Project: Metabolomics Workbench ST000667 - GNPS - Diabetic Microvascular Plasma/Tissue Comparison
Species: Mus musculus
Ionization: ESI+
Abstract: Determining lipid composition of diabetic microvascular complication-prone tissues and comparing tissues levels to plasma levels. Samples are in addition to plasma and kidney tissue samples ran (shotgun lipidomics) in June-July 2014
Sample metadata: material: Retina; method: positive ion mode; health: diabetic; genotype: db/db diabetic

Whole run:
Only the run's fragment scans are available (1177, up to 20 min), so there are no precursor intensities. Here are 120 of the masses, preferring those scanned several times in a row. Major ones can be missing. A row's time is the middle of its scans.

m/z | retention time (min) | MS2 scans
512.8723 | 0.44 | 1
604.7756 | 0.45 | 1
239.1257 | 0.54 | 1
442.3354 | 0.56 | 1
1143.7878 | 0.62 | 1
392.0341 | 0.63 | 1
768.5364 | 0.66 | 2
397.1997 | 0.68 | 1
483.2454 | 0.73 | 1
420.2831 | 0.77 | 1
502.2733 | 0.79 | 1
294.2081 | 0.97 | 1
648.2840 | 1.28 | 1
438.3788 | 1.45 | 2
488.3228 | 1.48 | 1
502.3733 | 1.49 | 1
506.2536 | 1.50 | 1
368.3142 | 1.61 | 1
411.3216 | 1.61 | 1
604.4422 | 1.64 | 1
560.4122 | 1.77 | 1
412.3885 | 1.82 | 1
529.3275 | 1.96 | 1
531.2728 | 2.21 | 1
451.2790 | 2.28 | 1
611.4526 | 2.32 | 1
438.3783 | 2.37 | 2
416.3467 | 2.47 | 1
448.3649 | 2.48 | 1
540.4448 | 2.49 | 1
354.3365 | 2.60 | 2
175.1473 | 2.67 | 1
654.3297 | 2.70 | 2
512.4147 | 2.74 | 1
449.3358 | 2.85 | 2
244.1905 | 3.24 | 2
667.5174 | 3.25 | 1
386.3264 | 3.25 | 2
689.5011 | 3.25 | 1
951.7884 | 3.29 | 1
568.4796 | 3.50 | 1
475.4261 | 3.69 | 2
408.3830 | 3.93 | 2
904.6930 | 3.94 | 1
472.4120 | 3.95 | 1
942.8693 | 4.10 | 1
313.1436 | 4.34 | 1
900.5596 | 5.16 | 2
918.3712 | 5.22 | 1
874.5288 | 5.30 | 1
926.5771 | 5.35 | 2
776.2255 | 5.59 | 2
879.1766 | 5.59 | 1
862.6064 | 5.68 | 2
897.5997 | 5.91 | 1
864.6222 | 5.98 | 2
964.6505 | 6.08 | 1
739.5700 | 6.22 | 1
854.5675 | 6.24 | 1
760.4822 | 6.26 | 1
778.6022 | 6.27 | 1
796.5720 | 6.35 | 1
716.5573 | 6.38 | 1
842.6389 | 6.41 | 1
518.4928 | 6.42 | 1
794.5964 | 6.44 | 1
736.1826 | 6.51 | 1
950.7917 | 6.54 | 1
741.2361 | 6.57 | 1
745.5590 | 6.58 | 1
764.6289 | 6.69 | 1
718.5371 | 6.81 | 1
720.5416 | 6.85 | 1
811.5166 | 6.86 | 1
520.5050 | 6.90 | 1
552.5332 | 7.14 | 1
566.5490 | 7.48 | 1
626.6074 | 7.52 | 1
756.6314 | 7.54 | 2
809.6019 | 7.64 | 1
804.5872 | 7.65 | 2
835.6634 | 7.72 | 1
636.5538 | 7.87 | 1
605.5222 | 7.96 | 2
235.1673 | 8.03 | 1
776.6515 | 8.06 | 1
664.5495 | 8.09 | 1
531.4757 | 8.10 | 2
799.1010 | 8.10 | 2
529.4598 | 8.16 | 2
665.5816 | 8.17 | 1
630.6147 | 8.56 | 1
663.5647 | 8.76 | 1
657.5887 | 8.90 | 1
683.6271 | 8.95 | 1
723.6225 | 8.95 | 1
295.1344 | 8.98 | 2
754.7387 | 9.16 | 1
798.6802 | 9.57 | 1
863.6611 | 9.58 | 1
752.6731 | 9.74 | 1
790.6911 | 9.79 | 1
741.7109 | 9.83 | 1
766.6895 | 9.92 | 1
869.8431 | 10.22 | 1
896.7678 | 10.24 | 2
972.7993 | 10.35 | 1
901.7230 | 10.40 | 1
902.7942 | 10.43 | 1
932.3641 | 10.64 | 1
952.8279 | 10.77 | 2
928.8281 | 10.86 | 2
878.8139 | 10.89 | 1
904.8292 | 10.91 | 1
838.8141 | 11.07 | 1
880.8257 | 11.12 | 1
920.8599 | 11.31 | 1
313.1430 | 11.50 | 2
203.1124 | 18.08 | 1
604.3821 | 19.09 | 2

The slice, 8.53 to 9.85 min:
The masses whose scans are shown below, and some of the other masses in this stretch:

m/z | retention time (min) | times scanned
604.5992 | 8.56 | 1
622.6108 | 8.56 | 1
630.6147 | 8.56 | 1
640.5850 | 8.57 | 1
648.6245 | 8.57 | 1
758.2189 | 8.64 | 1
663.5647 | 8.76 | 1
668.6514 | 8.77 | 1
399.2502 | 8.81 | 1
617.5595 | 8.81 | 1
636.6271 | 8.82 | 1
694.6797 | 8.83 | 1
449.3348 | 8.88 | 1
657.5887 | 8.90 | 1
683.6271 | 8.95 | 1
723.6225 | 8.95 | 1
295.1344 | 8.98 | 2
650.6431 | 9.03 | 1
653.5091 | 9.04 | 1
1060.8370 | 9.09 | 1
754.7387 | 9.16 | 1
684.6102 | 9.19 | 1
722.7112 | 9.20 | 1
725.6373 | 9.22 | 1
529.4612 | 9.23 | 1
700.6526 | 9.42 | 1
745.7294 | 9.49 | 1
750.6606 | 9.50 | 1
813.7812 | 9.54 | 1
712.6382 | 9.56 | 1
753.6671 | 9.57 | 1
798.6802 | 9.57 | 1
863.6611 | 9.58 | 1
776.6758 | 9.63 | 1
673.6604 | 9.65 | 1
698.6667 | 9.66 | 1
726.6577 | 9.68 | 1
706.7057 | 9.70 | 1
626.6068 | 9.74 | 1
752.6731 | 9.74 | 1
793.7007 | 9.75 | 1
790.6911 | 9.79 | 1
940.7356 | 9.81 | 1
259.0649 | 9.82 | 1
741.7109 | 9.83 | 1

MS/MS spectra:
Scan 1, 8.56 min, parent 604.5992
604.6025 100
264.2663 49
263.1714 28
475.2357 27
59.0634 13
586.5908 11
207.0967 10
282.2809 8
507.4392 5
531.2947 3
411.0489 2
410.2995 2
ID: Ion formula probably C40H78NO2+.

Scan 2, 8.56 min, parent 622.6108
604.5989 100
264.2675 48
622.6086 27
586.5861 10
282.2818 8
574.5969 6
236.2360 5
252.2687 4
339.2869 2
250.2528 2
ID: Ion formula probably C40H80NO3+. Another ion of the same compound would help confirm this.

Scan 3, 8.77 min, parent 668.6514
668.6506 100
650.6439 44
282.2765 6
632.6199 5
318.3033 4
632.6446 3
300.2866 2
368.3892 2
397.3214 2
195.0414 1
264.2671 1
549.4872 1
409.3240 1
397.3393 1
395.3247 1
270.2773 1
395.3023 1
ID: Tentative formulas, best first: C42H86NO4+, score 0.92. Top candidate: [M+H]+ of C42H85NO4. Assuming C42H86NO4+: assigned ions: 650.6439 C42H84NO3+, 368.3892 C24H50NO+. Precursor loses H2O to 650.6439.

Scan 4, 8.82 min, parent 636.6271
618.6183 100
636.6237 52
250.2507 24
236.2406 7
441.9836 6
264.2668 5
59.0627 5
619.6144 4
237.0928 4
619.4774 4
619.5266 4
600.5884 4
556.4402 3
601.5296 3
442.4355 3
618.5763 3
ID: Tentative formulas, best first: C41H82NO3+, score 0.88. Top candidate: [M+H]+ of C41H81NO3. Precursor loses H2O to 618.6183.

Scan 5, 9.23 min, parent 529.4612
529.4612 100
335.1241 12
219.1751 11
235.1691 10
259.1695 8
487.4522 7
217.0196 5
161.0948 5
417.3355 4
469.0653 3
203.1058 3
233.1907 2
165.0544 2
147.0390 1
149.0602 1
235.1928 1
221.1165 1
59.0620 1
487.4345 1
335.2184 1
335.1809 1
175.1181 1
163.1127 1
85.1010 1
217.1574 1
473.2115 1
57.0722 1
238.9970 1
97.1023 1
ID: Ion formula probably C35H61O3+. This scan alone may not settle the call.
Annotated peaks:
- 85.1010 C6H13+
- 149.0602 C9H9O2+
- 163.1127 C11H15O+
- 165.0544 C9H9O3+
- 203.1058 C13H15O2+
- 217.1574 C15H21O+
- 219.1751 C15H23O+
- 221.1165 C13H17O3+
- 233.1907 C16H25O+
- 235.1691 C15H23O2+
- 259.1695 C17H23O2+
- 417.3355 C27H45O3+
- 487.4522 C33H59O2+
- 529.4612 C35H61O3+ (precursor)
Ranked candidates for C35H60O3 [M+H]+:
- CCCCCCCCCCCCCCCCCCOC(=O)C=Cc1cc(C(C)(C)C)c(O)c(C(C)(C)C)c1, p=0.25
- something else, p=0.75

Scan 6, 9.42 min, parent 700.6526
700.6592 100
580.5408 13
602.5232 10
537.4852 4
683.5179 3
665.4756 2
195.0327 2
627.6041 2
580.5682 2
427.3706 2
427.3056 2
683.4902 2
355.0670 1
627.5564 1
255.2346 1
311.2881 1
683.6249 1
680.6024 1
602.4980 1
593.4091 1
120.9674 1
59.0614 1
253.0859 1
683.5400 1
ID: Composition C44H87NNaO3+; not identified further. Another ion of the same compound would help confirm this.

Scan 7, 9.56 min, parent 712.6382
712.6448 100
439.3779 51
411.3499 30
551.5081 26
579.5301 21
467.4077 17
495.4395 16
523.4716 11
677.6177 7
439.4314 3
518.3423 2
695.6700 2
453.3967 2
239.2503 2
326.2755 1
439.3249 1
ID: Ion formula probably C43H86NO6+. This scan alone may not settle the call.
Annotated peaks:
- 439.3779 C27H51O4+
- 467.4077 C29H55O4+
- 495.4395 C31H59O4+
- 523.4716 C33H63O4+
- 712.6448 C43H86NO6+ (precursor)

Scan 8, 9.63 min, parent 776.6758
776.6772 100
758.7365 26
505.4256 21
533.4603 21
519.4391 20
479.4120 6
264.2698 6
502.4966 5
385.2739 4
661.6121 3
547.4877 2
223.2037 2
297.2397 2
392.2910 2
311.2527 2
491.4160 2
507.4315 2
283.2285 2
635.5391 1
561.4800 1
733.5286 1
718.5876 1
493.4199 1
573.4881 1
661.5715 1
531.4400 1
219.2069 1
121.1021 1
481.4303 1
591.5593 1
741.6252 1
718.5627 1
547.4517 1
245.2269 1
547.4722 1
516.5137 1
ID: Composition C48H90NO6+; not identified further. Class: Glycerolipids.
Annotated peaks:
- 264.2698 C18H34N+
- 385.2739 C25H37O3+
- 479.4120 C30H55O4+
- 502.4966 C34H64NO+
- 505.4256 C32H57O4+
- 519.4391 C33H59O4+
- 573.4881 C37H65O4+
- 661.6121 C43H81O4+
- 776.6772 C48H90NO6+ (precursor)

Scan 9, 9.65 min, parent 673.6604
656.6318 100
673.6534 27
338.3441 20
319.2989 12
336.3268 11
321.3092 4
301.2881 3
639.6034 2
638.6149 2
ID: Tentative formulas, best first: C44H85N2O2+, score 0.92. Assuming C44H85N2O2+: fragments: 656.6318 C44H82NO2+, 336.3268 C22H42NO+, 319.2989 C22H39O+.

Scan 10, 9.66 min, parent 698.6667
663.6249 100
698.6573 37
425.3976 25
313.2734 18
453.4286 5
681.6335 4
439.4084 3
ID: The fragments point to diacylglycerol: DG 16:0_24:0, C43H84O5, [M+NH4]+.
Annotated peaks:
- 313.2734 C19H37O3+
- 425.3976 C27H53O3+
- 453.4286 C29H57O3+
- 663.6249 C43H83O4+
- 698.6573 C43H88NO5+ (precursor)

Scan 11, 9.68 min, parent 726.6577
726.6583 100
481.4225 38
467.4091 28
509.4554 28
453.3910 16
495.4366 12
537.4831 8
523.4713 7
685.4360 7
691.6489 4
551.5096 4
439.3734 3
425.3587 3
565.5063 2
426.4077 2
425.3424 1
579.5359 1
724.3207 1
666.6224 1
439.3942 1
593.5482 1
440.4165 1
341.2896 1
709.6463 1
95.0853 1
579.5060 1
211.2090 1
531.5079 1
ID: triacylglycerol; TG 41:0; C44H84O6; [M+NH4]+.
Annotated peaks:
- 467.4091 C29H55O4+
- 481.4225 C30H57O4+
- 509.4554 C32H61O4+
- 523.4713 C33H63O4+
- 726.6583 C44H88NO6+ (precursor)

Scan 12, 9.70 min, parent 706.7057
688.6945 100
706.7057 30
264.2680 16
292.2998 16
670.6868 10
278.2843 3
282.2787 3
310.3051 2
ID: Ion C46H92NO3+, likely [M+H]+ of C46H91NO3; structure open. Class: Sphingolipids.
Annotated peaks:
- 264.2680 C18H34N+
- 292.2998 C20H38N+
- 670.6868 C46H88NO+
- 688.6945 C46H90NO2+
- 706.7057 C46H92NO3+ (precursor)

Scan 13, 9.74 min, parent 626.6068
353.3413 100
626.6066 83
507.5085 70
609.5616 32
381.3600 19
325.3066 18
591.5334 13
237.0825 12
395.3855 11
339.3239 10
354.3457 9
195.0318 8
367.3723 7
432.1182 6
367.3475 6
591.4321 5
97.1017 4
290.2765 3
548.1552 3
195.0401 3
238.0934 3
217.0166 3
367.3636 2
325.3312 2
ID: Ion formula probably C39H80NO4+.

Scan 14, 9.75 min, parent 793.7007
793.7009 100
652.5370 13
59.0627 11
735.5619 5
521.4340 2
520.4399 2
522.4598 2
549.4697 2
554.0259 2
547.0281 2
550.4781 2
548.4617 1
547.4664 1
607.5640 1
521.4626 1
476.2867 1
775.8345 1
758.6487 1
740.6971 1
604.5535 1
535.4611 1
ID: Composition C48H93N2O6+; not identified further. Another ion of the same compound would help confirm this.

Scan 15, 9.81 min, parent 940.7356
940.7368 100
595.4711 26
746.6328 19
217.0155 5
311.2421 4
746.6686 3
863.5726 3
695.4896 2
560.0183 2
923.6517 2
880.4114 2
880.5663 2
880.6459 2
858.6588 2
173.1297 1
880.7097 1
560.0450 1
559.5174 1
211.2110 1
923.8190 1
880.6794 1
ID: Composition C61H98NO6+; not identified further. Class: Glycerolipids.
Annotated peaks:
- 595.4711 C39H63O4+
- 746.6328 C46H84NO6+
- 746.6686 C47H88NO5+
- 858.6588 C55H88NO6+
- 940.7368 C61H98NO6+ (precursor)

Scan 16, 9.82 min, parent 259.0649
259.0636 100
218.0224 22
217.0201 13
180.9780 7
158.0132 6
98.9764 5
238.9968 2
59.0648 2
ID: Reads as iron adduct ion (FeC13H17NO+).

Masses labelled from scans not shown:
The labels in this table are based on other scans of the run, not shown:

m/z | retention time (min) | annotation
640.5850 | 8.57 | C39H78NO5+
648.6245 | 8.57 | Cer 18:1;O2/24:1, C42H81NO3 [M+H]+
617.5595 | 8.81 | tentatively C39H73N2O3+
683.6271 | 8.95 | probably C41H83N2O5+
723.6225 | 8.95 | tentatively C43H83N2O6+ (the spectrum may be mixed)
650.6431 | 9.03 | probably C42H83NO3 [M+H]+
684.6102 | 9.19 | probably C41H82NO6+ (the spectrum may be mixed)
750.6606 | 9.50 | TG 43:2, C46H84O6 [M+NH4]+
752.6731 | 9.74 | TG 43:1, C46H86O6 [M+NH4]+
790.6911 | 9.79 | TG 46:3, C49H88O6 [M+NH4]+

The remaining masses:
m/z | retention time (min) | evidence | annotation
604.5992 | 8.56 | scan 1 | tentatively C40H78NO2+
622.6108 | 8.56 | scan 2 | tentatively C40H80NO3+
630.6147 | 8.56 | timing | probably [M+H-H2O]+ of the molecule that gives 648.6245 (Cer 18:1;O2/24:1)
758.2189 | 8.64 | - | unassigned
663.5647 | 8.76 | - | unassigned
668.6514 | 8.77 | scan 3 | unassigned
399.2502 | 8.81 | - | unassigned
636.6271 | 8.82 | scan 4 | unassigned
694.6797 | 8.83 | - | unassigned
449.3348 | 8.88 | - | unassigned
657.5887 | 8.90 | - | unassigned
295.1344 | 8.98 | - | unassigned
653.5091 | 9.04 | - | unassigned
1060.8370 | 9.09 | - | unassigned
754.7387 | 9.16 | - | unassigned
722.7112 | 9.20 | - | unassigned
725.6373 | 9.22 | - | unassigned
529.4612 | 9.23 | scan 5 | tentatively C35H61O3+
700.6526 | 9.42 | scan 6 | probably C44H87NNaO3+
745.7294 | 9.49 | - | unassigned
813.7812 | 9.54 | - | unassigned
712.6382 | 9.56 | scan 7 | tentatively C43H86NO6+
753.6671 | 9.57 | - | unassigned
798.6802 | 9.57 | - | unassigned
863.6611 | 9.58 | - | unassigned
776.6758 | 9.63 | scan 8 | C48H90NO6+
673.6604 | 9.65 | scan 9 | unassigned
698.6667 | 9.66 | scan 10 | DG 16:0_24:0, C43H84O5 [M+NH4]+
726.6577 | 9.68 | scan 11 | TG 41:0, C44H84O6 [M+NH4]+
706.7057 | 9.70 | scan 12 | probably C46H91NO3 [M+H]+
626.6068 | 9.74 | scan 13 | tentatively C39H80NO4+
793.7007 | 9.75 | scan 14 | probably C48H93N2O6+
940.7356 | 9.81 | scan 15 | C61H98NO6+
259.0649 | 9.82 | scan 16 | probably an iron adduct ion
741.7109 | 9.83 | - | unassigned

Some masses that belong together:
- At 8.57 min, 2 masses probably come from one molecule, Cer 18:1;O2/24:1 (C42H81NO3): 648.6245 [M+H]+ and 630.6147 [M+H-H2O]+.